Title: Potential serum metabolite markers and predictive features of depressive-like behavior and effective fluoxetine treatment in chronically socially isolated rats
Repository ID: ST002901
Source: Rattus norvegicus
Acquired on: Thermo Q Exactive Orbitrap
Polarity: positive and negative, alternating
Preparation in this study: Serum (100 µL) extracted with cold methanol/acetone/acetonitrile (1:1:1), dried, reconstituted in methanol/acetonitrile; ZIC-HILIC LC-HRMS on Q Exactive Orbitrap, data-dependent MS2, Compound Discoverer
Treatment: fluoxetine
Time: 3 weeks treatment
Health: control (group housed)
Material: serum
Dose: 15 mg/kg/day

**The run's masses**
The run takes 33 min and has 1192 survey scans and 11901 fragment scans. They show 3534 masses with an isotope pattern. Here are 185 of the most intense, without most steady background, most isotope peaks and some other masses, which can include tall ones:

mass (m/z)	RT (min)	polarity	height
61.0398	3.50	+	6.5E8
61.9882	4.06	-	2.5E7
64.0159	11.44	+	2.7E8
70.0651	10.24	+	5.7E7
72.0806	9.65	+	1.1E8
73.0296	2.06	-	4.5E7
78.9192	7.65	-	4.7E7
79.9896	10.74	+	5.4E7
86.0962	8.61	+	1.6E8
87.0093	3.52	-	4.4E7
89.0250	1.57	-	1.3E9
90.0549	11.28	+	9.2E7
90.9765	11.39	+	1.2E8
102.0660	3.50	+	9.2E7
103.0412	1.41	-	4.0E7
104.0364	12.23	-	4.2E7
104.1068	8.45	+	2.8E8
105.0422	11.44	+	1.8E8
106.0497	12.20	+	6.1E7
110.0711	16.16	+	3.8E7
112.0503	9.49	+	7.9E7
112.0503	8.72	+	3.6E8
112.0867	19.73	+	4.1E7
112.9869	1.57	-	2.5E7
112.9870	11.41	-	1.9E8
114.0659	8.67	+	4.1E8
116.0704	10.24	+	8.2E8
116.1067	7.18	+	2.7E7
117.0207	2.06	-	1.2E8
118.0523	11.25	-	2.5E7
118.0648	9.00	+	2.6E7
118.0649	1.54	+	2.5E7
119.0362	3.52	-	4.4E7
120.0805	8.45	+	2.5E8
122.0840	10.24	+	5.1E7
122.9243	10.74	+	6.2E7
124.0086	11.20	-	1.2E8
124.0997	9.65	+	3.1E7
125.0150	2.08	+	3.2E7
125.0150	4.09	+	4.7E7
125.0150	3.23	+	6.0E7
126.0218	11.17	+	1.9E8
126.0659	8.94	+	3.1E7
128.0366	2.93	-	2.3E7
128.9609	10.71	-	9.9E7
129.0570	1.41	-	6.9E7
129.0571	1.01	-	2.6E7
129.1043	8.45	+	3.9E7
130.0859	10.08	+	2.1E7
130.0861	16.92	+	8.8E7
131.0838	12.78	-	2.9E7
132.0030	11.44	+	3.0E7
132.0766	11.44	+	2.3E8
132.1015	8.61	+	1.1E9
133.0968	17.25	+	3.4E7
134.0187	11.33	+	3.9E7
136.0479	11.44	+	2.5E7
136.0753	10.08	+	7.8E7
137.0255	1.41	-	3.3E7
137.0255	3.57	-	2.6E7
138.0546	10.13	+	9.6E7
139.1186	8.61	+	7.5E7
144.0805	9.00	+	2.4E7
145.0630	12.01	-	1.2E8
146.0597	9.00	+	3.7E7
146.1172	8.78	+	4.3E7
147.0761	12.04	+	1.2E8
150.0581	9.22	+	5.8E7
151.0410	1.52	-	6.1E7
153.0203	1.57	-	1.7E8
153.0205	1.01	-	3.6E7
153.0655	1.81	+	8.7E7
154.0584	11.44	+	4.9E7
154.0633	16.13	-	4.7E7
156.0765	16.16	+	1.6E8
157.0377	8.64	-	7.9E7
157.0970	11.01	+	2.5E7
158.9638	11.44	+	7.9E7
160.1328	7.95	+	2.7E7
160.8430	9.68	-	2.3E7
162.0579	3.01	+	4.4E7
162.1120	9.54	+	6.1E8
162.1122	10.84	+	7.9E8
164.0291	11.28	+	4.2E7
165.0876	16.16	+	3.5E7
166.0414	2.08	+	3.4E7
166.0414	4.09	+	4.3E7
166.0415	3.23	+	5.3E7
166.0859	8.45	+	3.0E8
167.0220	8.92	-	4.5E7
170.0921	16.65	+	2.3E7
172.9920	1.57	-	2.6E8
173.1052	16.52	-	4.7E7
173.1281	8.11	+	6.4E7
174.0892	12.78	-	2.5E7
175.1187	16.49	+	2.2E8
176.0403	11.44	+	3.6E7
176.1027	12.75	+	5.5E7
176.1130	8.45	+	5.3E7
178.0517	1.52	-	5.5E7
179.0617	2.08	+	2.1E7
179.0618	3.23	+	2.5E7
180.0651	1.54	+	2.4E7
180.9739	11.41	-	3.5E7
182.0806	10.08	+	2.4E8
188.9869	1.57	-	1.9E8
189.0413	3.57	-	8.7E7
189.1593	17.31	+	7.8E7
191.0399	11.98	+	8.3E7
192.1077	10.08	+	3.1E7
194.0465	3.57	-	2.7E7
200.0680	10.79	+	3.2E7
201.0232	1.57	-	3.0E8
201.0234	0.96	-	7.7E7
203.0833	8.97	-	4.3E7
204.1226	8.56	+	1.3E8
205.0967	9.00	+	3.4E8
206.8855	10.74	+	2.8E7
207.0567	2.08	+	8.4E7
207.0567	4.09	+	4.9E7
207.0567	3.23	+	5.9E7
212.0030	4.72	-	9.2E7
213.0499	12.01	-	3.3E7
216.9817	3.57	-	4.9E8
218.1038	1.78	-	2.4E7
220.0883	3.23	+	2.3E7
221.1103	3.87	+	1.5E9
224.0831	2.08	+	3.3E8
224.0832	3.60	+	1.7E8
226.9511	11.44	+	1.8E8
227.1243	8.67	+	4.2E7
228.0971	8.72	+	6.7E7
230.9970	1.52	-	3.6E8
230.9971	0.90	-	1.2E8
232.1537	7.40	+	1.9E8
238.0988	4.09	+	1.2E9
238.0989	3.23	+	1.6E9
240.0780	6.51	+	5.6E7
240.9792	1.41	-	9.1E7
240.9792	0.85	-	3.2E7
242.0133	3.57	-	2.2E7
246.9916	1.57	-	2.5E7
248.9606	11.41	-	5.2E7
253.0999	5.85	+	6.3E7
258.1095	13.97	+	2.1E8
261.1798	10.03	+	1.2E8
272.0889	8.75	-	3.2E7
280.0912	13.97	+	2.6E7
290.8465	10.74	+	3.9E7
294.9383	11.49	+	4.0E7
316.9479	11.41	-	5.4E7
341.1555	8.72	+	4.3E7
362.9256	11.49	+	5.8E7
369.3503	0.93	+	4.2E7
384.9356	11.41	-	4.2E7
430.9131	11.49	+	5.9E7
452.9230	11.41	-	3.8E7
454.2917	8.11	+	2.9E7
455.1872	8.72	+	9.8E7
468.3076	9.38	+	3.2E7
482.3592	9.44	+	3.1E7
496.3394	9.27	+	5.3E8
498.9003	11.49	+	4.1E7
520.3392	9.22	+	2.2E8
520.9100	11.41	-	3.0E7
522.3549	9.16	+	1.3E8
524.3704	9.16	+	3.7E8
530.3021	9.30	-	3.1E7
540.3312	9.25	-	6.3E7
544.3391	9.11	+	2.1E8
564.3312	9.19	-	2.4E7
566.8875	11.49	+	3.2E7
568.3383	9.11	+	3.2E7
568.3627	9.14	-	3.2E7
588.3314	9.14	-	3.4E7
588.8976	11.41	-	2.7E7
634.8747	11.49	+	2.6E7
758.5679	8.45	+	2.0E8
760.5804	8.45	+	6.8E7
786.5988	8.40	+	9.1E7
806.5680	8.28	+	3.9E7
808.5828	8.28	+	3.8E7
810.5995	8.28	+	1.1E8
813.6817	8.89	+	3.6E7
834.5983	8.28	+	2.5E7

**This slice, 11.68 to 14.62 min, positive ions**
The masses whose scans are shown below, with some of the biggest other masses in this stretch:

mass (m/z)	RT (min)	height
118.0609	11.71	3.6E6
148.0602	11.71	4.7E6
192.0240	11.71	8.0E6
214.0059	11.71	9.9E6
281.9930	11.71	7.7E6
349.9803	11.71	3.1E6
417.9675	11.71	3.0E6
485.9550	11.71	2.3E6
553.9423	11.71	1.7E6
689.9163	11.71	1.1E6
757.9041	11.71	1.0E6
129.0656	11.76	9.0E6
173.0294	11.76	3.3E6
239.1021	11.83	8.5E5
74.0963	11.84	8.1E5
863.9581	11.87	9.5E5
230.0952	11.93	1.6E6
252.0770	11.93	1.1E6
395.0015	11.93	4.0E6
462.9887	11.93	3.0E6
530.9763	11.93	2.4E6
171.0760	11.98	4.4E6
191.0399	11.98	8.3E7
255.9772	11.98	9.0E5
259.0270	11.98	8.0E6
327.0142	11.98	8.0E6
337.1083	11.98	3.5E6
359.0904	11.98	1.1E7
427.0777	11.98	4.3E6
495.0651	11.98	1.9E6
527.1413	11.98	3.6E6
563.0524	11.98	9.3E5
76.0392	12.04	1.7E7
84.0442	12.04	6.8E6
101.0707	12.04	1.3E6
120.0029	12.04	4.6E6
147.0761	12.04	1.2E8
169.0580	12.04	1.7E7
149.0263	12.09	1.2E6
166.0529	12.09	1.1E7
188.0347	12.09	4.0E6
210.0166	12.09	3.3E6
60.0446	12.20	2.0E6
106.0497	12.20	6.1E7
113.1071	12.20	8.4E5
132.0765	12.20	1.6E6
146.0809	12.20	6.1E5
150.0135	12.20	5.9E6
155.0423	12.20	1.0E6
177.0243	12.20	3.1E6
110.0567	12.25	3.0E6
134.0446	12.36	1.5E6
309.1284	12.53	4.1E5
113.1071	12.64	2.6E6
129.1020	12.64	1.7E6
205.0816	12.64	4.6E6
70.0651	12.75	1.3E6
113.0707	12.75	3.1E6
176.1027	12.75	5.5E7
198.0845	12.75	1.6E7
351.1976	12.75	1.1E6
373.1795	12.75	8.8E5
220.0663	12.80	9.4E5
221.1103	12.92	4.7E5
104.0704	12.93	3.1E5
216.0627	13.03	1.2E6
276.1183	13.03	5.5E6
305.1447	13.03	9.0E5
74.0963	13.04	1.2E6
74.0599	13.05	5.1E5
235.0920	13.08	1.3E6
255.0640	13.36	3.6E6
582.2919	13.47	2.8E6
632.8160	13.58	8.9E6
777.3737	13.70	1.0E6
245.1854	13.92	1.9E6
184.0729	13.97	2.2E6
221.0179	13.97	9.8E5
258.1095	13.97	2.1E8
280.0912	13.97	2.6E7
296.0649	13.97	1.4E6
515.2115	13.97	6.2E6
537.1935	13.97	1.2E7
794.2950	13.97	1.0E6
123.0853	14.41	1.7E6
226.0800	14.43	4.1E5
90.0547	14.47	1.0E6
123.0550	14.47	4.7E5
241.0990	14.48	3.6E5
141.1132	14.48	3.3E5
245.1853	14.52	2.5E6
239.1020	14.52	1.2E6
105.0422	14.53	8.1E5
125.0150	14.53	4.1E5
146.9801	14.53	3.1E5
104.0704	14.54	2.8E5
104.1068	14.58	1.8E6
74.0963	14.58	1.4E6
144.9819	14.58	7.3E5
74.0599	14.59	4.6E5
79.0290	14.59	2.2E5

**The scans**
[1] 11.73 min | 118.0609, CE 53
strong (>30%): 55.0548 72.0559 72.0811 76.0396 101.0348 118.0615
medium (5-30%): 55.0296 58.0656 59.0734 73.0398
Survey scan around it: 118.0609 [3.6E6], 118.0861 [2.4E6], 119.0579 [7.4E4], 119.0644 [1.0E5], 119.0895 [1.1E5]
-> Likely formula C3H7N3O2 ([M+H]+, ion C3H8N3O2+). Likely class: Carboxylic acids and derivatives.
Peak formulas, by exact mass: 55.0296 = C2H3N2+ | 73.0398 = C2H5N2O+ | 76.0396 = C2H6NO2+ | 101.0348 = C3H5N2O2+ | 118.0615 = C3H8N3O2+ (precursor)

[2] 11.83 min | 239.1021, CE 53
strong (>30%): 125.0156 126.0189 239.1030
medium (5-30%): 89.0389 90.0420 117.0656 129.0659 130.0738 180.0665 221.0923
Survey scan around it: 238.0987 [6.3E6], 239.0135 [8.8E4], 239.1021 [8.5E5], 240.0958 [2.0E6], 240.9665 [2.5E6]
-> Ion formula C13H17ClNO+; adduct and structure open. What was isolated is the M+1 isotope of that ion.

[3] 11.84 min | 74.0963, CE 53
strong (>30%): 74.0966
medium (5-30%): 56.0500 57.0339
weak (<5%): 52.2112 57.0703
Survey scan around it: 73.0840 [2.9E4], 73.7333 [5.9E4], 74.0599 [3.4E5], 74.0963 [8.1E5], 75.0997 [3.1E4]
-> Ion formula probably C4H12N+.

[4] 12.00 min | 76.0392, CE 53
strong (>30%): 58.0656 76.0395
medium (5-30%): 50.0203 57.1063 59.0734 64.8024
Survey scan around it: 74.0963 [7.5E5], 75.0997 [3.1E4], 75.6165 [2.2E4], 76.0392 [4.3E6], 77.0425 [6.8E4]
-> Ion formula probably C2H6NO2+.

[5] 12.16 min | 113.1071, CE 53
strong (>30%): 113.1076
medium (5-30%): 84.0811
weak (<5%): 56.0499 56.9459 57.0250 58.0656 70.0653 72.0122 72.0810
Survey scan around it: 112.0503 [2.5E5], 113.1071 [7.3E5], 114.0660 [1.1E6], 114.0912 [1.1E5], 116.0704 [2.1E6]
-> [M+H]+ of C6H12N2; best candidate, uncertain: 1,4-Diazabicyclo[2.2.2]octane, C1CN2CCN1CC2. Likely class: Diazinanes.
Chance of each structure for C6H12N2 [M+H]+: 1,4-Diazabicyclo[2.2.2]octane, C1CN2CCN1CC2: 0.54 | something else: 0.46
Peak formulas, by exact mass: 56.0499 = C3H6N+ | 58.0656 = C3H8N+ | 70.0653 = C4H8N+ | 72.0810 = C4H10N+ | 84.0811 = C5H10N+ | 113.1076 = C6H13N2+ (precursor)

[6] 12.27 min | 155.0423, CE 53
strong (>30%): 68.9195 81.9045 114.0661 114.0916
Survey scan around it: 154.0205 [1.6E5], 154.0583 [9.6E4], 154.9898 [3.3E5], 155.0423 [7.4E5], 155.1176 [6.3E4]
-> Ion formula probably C4H8N2NaO3+. Much of the strong signal is not assigned to this ion.

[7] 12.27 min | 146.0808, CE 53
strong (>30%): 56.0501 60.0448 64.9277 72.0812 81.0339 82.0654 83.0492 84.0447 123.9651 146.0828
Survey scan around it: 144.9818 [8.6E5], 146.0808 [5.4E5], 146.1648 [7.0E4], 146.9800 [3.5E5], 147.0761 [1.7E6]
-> Ion formula C6H12NO3+; adduct and structure open.
Chance of each structure for C6H11NO3 [M+H]+: 6-aminocyclohex-4-ene-1,2,3-triol, NC1C=CC(O)C(O)C1O: 0.09 | 4-amino-6,8-dioxabicyclo[3.2.1]octan-2-ol, NC1CC(O)C2COC1O2: 0.03 | 2-(aminomethyl)-3,4-dihydro-2H-pyran-3,4-diol, NCC1OC=CC(O)C1O: 0.03 | something else: 0.85
Peak formulas, by exact mass: 56.0501 = C3H6N+ | 60.0448 = C2H6NO+ | 72.0812 = C4H10N+ | 81.0339 = C5H5O+ | 82.0654 = C5H8N+ | 83.0492 = C5H7O+ | 84.0447 = C4H6NO+ | 146.0828 = C6H12NO3+ (precursor)

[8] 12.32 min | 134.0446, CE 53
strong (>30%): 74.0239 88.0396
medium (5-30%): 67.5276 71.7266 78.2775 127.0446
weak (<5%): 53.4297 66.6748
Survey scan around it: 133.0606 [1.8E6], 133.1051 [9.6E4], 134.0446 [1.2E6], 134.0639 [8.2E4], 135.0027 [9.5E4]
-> Tentatively Aspartic acid, NC(CC(=O)O)C(=O)O or a related isomer (C4H7NO4, [M+H]+). Likely class: Carboxylic acids and derivatives.
Chance of each structure for C4H7NO4 [M+H]+: Aspartic acid, NC(CC(=O)O)C(=O)O: 0.47 | Iminodiacetic acid, O=C(O)CNCC(=O)O: 0.04 | something else: 0.49
Peak formulas, by exact mass: 74.0239 = C2H4NO2+ | 88.0396 = C3H6NO2+

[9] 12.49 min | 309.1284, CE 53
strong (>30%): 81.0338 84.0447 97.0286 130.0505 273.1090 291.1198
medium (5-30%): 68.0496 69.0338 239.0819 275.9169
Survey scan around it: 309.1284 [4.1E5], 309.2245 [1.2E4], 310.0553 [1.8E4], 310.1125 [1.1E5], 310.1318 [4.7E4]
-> Likely formula C11H20N2O8 ([M+H]+, ion C11H21N2O8+).
Peak formulas, by exact mass: 68.0496 = C4H6N+ | 69.0338 = C4H5O+ | 81.0338 = C5H5O+ | 84.0447 = C4H6NO+ | 97.0286 = C5H5O2+ | 130.0505 = C5H8NO3+ | 273.1090 = C11H17N2O6+ | 291.1198 = C11H19N2O7+

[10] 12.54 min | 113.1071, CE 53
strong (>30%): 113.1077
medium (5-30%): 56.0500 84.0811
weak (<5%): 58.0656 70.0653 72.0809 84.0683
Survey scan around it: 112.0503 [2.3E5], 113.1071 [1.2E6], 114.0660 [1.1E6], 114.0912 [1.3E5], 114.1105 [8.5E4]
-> [M+H]+, C6H12N2, C1CN2CCN1CC2, 1,4-Diazabicyclo[2.2.2]octane [level 2].
Peak formulas, by exact mass: 56.0500 = C3H6N+ | 58.0656 = C3H8N+ | 70.0653 = C4H8N+ | 84.0811 = C5H10N+ | 113.1077 = C6H13N2+ (precursor)

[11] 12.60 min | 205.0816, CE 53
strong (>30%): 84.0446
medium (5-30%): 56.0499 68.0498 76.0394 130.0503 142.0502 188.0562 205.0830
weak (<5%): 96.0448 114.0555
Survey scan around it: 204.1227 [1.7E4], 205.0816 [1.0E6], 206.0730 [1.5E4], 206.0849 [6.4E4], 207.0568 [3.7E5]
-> Neutral formula C7H12N2O5 ([M+H]+); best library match Glutamylglycine, SMILES NC(CCC(=O)NCC(=O)O)C(=O)O. Compound class: Carboxylic acids and derivatives.
Peak formulas, by exact mass: 56.0499 = C3H6N+ | 68.0498 = C4H6N+ | 76.0394 = C2H6NO2+ | 84.0446 = C4H6NO+ | 96.0448 = C5H6NO+ | 114.0555 = C5H8NO2+ | 130.0503 = C5H8NO3+ | 142.0502 = C6H8NO3+ | 188.0562 = C7H10NO5+ | 205.0830 = C7H13N2O5+ (precursor)

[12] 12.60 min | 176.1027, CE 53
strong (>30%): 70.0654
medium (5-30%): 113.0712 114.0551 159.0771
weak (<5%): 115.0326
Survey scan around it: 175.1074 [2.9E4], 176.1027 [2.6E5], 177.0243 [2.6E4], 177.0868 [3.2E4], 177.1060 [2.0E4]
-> C6H13N3O3, seen as [M+H]+; assigned to Citrulline, NC(=O)NCCCC(N)C(=O)O. Likely class: Carboxylic acids and derivatives.
Chance of each structure for C6H13N3O3 [M+H]+: Citrulline, NC(=O)NCCCC(N)C(=O)O: 0.95 | something else: 0.05
Peak formulas, by exact mass: 70.0654 = C4H8N+ | 113.0712 = C5H9N2O+ | 114.0551 = C5H8NO2+ | 159.0771 = C6H11N2O3+

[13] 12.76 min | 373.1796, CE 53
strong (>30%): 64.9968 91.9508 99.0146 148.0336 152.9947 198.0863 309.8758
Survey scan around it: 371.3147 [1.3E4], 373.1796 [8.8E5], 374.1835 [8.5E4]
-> Elutes with scan 12, and the two masses fit one molecule, C6H13N3O3, as [M+H]+ there and [2M+Na]+ here. The ion is then C12H26N6NaO6+.

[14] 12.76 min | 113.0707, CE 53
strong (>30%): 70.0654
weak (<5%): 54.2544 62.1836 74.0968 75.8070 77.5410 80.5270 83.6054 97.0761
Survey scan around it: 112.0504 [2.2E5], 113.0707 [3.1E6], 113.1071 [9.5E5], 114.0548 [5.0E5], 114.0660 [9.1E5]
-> Comes out with scan 12, whose fragments include this mass, so it may be a piece broken off in the ion source. From this scan alone: Ion formula C5H9N2O+; adduct and structure open.
Peak formulas, by exact mass: 70.0654 = C4H8N+

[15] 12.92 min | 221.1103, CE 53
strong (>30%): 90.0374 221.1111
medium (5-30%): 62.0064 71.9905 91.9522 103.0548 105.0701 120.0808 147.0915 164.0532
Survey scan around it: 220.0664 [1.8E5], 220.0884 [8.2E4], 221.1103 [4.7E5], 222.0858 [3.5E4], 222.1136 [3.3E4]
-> [M+H]+ of C12H16N2S; best candidate, uncertain: Xylazine, Cc1cccc(C)c1NC1=NCCCS1. Likely class: Benzene and substituted derivatives.
Chance of each structure for C12H16N2S [M+H]+: Xylazine, Cc1cccc(C)c1NC1=NCCCS1: 0.62 | something else: 0.38
Peak formulas, by exact mass: 62.0064 = CH4NS+ | 71.9905 = C2H2NS+ | 90.0374 = C3H8NS+ | 103.0548 = C8H7+ | 105.0701 = C8H9+ | 120.0808 = C8H10N+ | 147.0915 = C9H11N2+ | 164.0532 = C9H10NS+ | 221.1111 = C12H17N2S+ (precursor)

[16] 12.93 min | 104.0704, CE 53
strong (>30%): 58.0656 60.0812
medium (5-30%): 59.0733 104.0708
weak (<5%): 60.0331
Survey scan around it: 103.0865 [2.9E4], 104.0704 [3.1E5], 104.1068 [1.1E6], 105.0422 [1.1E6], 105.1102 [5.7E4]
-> Likely formula C4H9NO2 ([M+H]+, ion C4H10NO2+). The spectrum may be mixed.
Peak formulas, by exact mass: 58.0656 = C3H8N+ | 60.0812 = C3H10N+ | 104.0708 = C4H10NO2+ (precursor)

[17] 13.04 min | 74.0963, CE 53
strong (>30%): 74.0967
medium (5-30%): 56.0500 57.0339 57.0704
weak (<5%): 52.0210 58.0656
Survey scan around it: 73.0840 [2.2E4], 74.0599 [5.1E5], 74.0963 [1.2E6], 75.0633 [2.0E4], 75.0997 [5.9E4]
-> Ion formula probably C4H12N+.

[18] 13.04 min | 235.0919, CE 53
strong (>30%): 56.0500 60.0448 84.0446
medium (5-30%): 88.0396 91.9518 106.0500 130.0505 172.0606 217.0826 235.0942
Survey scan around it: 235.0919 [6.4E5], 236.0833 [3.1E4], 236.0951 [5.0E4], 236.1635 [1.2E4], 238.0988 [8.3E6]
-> Tentatively H-glu-ser-oh, NC(CCC(=O)O)C(=O)NC(CO)C(=O)O or a related isomer (C8H14N2O6, [M+H]+). Likely class: Carboxylic acids and derivatives.
Peak formulas, by exact mass: 56.0500 = C3H6N+ | 60.0448 = C2H6NO+ | 84.0446 = C4H6NO+ | 88.0396 = C3H6NO2+ | 106.0500 = C3H8NO3+ | 130.0505 = C5H8NO3+ | 172.0606 = C7H10NO4+ | 217.0826 = C8H13N2O5+ | 235.0942 = C8H15N2O6+ (precursor)

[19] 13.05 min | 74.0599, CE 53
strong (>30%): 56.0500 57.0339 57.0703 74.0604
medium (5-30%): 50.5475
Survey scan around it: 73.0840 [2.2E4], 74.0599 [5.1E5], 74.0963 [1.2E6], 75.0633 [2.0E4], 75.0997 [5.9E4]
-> [M+H]+ of C3H7NO; best candidate, uncertain: Aminoacetone, CC(=O)CN. The spectrum may be mixed.
Chance of each structure for C3H7NO [M+H]+: Aminoacetone, CC(=O)CN: 0.51 | something else: 0.49
Peak formulas, by exact mass: 56.0500 = C3H6N+ | 57.0339 = C3H5O+ | 74.0604 = C3H8NO+ (precursor)

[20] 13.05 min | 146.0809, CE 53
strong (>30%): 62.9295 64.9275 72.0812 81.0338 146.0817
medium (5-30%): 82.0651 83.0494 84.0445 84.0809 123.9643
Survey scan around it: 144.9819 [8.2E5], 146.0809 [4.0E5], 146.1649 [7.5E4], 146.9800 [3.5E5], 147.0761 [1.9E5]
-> Likely formula C6H11NO3 ([M+H]+, ion C6H12NO3+).
Chance of each structure for C6H11NO3 [M+H]+: 3-amino-4-methyl-2-oxopentanoic acid, CC(C)C(N)C(=O)C(=O)O: 0.25 | 3-amino-2-oxohexanoic acid, CCCC(N)C(=O)C(=O)O: 0.05 | 6-amino-2-oxohexanoic acid, NCCCCC(=O)C(=O)O: 0.03 | something else: 0.67
Peak formulas, by exact mass: 72.0812 = C4H10N+ | 81.0338 = C5H5O+ | 82.0651 = C5H8N+ | 83.0494 = C5H7O+ | 84.0445 = C4H6NO+ | 84.0809 = C5H10N+ | 146.0817 = C6H12NO3+ (precursor)

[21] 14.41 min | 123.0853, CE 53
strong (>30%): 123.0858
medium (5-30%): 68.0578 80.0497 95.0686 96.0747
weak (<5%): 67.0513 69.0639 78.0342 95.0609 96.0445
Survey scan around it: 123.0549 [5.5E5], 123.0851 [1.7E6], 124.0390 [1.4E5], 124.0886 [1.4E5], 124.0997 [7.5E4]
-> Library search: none. Formula: undetermined. Precursor loses HCN to 96.0747.

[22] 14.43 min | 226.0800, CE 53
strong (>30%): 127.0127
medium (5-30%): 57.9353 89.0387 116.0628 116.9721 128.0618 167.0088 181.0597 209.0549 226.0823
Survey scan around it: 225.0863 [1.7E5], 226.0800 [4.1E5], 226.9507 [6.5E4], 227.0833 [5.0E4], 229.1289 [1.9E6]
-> Ion formula C12H15ClNO+; adduct and structure open. What was isolated is the M+2 isotope of that ion.

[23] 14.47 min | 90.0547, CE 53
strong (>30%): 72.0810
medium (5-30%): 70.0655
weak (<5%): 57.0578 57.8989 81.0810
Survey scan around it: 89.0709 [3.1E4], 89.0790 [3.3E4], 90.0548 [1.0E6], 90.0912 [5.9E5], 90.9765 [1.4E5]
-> Ion formula probably C3H8NO2+. Much of the strong signal is not assigned to this ion.

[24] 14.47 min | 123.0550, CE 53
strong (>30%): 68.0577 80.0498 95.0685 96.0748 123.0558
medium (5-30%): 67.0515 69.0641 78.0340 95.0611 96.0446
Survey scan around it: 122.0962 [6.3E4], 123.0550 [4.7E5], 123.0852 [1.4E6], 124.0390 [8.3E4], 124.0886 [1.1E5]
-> Ion formula C6H7N2O+; adduct and structure open. The spectrum may be mixed.

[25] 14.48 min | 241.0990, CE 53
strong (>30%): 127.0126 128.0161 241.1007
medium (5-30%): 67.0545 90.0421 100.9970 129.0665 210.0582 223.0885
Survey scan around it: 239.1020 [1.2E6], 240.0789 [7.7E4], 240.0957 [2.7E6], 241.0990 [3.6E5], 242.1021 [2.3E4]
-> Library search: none. Formula: undetermined. Precursor loses H2O to 223.0885, CH5N to 210.0582.

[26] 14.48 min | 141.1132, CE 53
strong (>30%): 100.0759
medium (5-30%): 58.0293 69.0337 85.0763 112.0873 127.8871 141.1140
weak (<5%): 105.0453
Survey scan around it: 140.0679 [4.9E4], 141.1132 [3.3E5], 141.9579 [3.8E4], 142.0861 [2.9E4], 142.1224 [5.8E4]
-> Ion formula C6H13N4+; adduct and structure open. Much of the strong signal is not assigned to this ion.

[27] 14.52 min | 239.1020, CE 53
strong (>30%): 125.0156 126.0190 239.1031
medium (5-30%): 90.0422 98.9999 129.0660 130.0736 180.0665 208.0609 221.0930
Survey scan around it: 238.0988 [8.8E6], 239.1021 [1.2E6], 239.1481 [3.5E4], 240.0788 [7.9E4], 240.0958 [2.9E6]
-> Ion formula C13H17ClNO+; adduct and structure open. What was isolated is the M+1 isotope of that ion.

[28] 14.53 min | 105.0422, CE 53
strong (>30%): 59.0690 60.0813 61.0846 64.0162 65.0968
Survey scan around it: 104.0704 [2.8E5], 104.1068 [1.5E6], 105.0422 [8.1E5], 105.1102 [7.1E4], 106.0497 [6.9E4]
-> Ion formula C4H6N2Na+; adduct and structure open. This ion alone may not settle the call.

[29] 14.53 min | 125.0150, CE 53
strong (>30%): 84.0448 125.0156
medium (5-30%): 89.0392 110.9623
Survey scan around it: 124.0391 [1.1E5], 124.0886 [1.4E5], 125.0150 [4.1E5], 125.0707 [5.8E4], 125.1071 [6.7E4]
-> Ion formula probably C7H6Cl+. This scan alone may not settle the call.

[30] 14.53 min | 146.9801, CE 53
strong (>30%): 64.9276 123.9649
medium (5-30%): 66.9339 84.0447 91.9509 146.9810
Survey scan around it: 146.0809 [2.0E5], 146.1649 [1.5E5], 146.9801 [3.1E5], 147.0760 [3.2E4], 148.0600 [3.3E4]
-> Likely inorganic or metal-containing ion.

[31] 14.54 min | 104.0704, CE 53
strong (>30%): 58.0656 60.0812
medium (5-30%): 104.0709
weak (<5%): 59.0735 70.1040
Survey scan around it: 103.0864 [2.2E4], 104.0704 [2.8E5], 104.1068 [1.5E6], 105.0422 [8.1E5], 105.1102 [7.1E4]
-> Likely formula C4H9NO2 ([M+H]+, ion C4H10NO2+). The spectrum may be mixed.
Peak formulas, by exact mass: 58.0656 = C3H8N+ | 60.0812 = C3H10N+ | 104.0709 = C4H10NO2+ (precursor)

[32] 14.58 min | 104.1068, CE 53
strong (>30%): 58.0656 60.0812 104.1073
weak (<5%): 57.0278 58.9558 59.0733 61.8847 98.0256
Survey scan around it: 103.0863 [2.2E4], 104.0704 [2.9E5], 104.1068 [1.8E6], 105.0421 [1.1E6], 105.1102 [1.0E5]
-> [M]+ of C5H14NO; best candidate, uncertain: Choline, C[N+](C)(C)CCO.
Chance of each structure for C5H14NO [M]+: Choline, C[N+](C)(C)CCO: 0.59 | something else: 0.41
Peak formulas, by exact mass: 58.0656 = C3H8N+ | 60.0812 = C3H10N+ | 104.1073 = C5H14NO+ (precursor)

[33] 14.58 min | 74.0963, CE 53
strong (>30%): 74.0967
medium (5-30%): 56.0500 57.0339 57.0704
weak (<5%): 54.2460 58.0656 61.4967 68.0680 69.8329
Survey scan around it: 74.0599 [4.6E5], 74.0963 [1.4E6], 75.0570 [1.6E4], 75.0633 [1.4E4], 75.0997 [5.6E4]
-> Ion formula probably C4H12N+.

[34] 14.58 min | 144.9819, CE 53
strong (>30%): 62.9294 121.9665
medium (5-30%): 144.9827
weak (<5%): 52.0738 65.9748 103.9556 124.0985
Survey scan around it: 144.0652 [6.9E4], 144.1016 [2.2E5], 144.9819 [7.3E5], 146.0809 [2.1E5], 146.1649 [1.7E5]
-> Likely inorganic or metal-containing ion.

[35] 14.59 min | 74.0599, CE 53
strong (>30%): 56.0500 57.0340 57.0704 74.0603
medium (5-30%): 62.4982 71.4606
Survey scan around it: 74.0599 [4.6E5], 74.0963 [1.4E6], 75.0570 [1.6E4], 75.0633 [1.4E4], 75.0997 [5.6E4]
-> Likely formula C3H7NO ([M+H]+, ion C3H8NO+). The spectrum may be mixed.
Chance of each structure for C3H7NO [M+H]+: Aminoacetone, CC(=O)CN: 0.32 | something else: 0.68
Peak formulas, by exact mass: 56.0500 = C3H6N+ | 57.0340 = C3H5O+ | 74.0603 = C3H8NO+ (precursor)

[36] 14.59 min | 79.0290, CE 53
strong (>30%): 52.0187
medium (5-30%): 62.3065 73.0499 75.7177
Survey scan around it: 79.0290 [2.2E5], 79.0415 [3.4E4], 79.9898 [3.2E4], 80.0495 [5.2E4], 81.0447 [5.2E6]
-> Likely formula C4H2N2 ([M+H]+, ion C4H3N2+). This scan alone may not settle the call.
Peak formulas, by exact mass: 52.0187 = C3H2N+

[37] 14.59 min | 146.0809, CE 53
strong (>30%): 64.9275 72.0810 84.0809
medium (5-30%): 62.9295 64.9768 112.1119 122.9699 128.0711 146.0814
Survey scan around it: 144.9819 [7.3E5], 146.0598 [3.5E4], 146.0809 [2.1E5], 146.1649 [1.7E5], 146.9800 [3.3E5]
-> Likely formula C6H11NO3 ([M+H]+, ion C6H12NO3+). Likely class: Carboxylic acids and derivatives. The spectrum may be mixed.
Peak formulas, by exact mass: 72.0810 = C4H10N+ | 84.0809 = C5H10N+ | 128.0711 = C6H10NO2+ | 146.0814 = C6H12NO3+ (precursor)

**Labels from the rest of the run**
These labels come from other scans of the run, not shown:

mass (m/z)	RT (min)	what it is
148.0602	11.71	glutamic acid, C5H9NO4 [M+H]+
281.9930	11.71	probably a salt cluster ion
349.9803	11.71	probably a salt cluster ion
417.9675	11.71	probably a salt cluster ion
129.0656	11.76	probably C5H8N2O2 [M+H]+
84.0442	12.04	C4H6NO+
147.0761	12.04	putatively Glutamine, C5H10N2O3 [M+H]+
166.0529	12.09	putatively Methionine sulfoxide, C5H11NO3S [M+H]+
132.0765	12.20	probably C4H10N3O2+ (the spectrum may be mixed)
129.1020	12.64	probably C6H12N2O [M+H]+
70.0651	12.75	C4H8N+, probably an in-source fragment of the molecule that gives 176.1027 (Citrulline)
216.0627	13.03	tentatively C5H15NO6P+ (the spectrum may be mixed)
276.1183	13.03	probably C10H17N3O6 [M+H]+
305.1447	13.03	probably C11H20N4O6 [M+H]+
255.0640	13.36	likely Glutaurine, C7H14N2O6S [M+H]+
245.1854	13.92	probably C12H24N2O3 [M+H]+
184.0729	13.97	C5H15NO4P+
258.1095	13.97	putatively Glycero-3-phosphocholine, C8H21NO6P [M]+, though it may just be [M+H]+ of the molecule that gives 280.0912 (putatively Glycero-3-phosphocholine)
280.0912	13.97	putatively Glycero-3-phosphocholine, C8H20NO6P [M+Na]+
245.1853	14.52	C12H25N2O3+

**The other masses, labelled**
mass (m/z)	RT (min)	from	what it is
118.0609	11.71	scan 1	probably C3H7N3O2 [M+H]+
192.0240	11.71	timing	probably [M+2Na-H]+ of the molecule that gives 148.0602 (glutamic acid)
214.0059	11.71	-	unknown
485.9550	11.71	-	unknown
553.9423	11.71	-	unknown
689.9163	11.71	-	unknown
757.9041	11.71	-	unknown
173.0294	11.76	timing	probably [M+2Na-H]+ of the molecule that gives 129.0656 (C5H8N2O2)
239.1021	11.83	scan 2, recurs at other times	perhaps an isotope peak of C13H17ClNO+ (perhaps background, or a peak's tail)
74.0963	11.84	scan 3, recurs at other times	tentatively C4H12N+ (perhaps background, or a peak's tail)
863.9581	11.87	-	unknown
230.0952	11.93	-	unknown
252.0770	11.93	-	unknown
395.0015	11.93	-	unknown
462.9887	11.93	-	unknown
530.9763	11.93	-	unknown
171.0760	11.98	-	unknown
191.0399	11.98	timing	probably [M+2Na-H]+ of the molecule that gives 147.0761 (putatively Glutamine)
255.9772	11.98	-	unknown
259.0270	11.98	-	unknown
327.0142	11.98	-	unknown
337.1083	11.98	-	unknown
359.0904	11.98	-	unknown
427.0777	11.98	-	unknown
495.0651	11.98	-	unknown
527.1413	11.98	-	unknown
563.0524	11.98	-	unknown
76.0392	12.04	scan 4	tentatively C2H6NO2+
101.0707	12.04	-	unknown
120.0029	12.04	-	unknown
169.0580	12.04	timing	probably [M+Na]+ of the molecule that gives 147.0761 (putatively Glutamine)
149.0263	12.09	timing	probably [M+H-NH3]+ of the molecule that gives 166.0529 (putatively Methionine sulfoxide)
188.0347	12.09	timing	probably [M+Na]+ of the molecule that gives 166.0529 (putatively Methionine sulfoxide)
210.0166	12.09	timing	probably [M+2Na-H]+ of the molecule that gives 166.0529 (putatively Methionine sulfoxide)
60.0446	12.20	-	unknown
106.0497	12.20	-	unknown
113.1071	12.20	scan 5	tentatively 1,4-Diazabicyclo[2.2.2]octane, C6H12N2 [M+H]+, usually a lab contaminant
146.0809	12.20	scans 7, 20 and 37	probably C6H11NO3 [M+H]+
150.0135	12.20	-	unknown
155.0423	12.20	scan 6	tentatively C4H8N2NaO3+ (the spectrum may be mixed)
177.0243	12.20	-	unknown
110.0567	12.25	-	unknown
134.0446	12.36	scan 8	tentatively Aspartic acid or an isomer, C4H7NO4 [M+H]+
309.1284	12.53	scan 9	probably C11H20N2O8 [M+H]+
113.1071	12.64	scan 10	putatively 1,4-Diazabicyclo[2.2.2]octane, C6H12N2 [M+H]+, usually a lab contaminant
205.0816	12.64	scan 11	putatively Glutamylglycine, C7H12N2O5 [M+H]+
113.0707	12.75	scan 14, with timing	C5H9N2O+, probably an in-source fragment of the molecule that gives 176.1027 (Citrulline)
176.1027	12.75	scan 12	Citrulline, C6H13N3O3 [M+H]+
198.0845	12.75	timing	probably [M+Na]+ of the molecule that gives 176.1027 (Citrulline)
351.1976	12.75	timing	probably [2M+H]+ of the molecule that gives 176.1027 (Citrulline)
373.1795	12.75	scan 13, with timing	probably [2M+Na]+ of the molecule that gives 176.1027 (Citrulline)
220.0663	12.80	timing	probably [M+2Na-H]+ of the molecule that gives 176.1027 (Citrulline)
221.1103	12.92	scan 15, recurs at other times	tentatively Xylazine, C12H16N2S [M+H]+ (perhaps background, or a peak's tail)
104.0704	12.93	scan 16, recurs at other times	probably C4H9NO2 [M+H]+ (the spectrum may be mixed) (perhaps background, or a peak's tail)
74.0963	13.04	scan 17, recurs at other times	tentatively C4H12N+ (perhaps background, or a peak's tail)
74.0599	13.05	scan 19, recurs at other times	tentatively Aminoacetone, C3H7NO [M+H]+ (the spectrum may be mixed) (perhaps background, or a peak's tail)
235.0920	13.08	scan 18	tentatively H-glu-ser-oh or an isomer, C8H14N2O6 [M+H]+
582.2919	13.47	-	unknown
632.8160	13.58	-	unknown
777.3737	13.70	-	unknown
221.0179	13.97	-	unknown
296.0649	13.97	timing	probably [M+K]+ of the molecule that gives 280.0912 (putatively Glycero-3-phosphocholine)
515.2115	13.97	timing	probably [2M+H]+ of the molecule that gives 280.0912 (putatively Glycero-3-phosphocholine)
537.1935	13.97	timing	probably [2M+Na]+ of the molecule that gives 280.0912 (putatively Glycero-3-phosphocholine)
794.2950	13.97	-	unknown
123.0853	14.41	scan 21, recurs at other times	unknown (perhaps background, or a peak's tail)
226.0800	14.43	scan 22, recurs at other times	perhaps an isotope peak of C12H15ClNO+ (perhaps background, or a peak's tail)
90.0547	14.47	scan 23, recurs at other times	tentatively C3H8NO2+ (the spectrum may be mixed) (perhaps background, or a peak's tail)
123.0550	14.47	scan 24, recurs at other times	probably C6H7N2O+ (the spectrum may be mixed) (perhaps background, or a peak's tail)
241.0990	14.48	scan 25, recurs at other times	unknown (perhaps background, or a peak's tail)
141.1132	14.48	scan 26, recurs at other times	probably C6H13N4+ (the spectrum may be mixed) (perhaps background, or a peak's tail)
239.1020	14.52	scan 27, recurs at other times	perhaps an isotope peak of C13H17ClNO+ (perhaps background, or a peak's tail)
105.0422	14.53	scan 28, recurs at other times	probably C4H6N2Na+ (perhaps background, or a peak's tail)
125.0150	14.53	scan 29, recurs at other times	tentatively C7H6Cl+ (perhaps background, or a peak's tail)
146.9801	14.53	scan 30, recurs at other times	probably an inorganic or metal-containing ion (perhaps background, or a peak's tail)
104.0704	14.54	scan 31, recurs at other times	probably C4H9NO2 [M+H]+ (the spectrum may be mixed) (perhaps background, or a peak's tail)
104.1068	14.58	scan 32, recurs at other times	tentatively Choline, C5H14NO [M]+ (perhaps background, or a peak's tail)
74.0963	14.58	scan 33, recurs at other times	tentatively C4H12N+ (perhaps background, or a peak's tail)
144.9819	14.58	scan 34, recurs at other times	probably an inorganic or metal-containing ion (perhaps background, or a peak's tail)
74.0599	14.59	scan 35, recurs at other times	probably C3H7NO [M+H]+ (the spectrum may be mixed) (perhaps background, or a peak's tail)
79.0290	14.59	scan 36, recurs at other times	probably C4H2N2 [M+H]+ (perhaps background, or a peak's tail)

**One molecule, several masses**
- At 11.71 min, 2 masses probably come from one molecule, glutamic acid (C5H9NO4): 148.0602 [M+H]+ and 192.0240 [M+2Na-H]+.
- At 11.76 min, 2 masses probably come from one molecule, C5H8N2O2: 129.0656 [M+H]+ and 173.0294 [M+2Na-H]+.
- At 12.04 min, 3 masses probably come from one molecule, putatively Glutamine (C5H10N2O3): 147.0761 [M+H]+, 169.0580 [M+Na]+ and 191.0399 [M+2Na-H]+.
- At 12.09 min, 4 masses probably come from one molecule, putatively Methionine sulfoxide (C5H11NO3S): 166.0529 [M+H]+, 188.0347 [M+Na]+, 210.0166 [M+2Na-H]+ and 149.0263 [M+H-NH3]+.
- At 12.75 min, 7 masses probably come from one molecule, Citrulline (C6H13N3O3): 176.1027 [M+H]+, 198.0845 [M+Na]+, 220.0663 [M+2Na-H]+, 351.1976 [2M+H]+, 373.1795 [2M+Na]+, 70.0651 fragment and 113.0707 fragment.
- At 13.97 min, 4 masses probably come from one molecule, putatively Glycero-3-phosphocholine (C8H20NO6P): 280.0912 [M+Na]+, 296.0649 [M+K]+, 515.2115 [2M+H]+ and 537.1935 [2M+Na]+.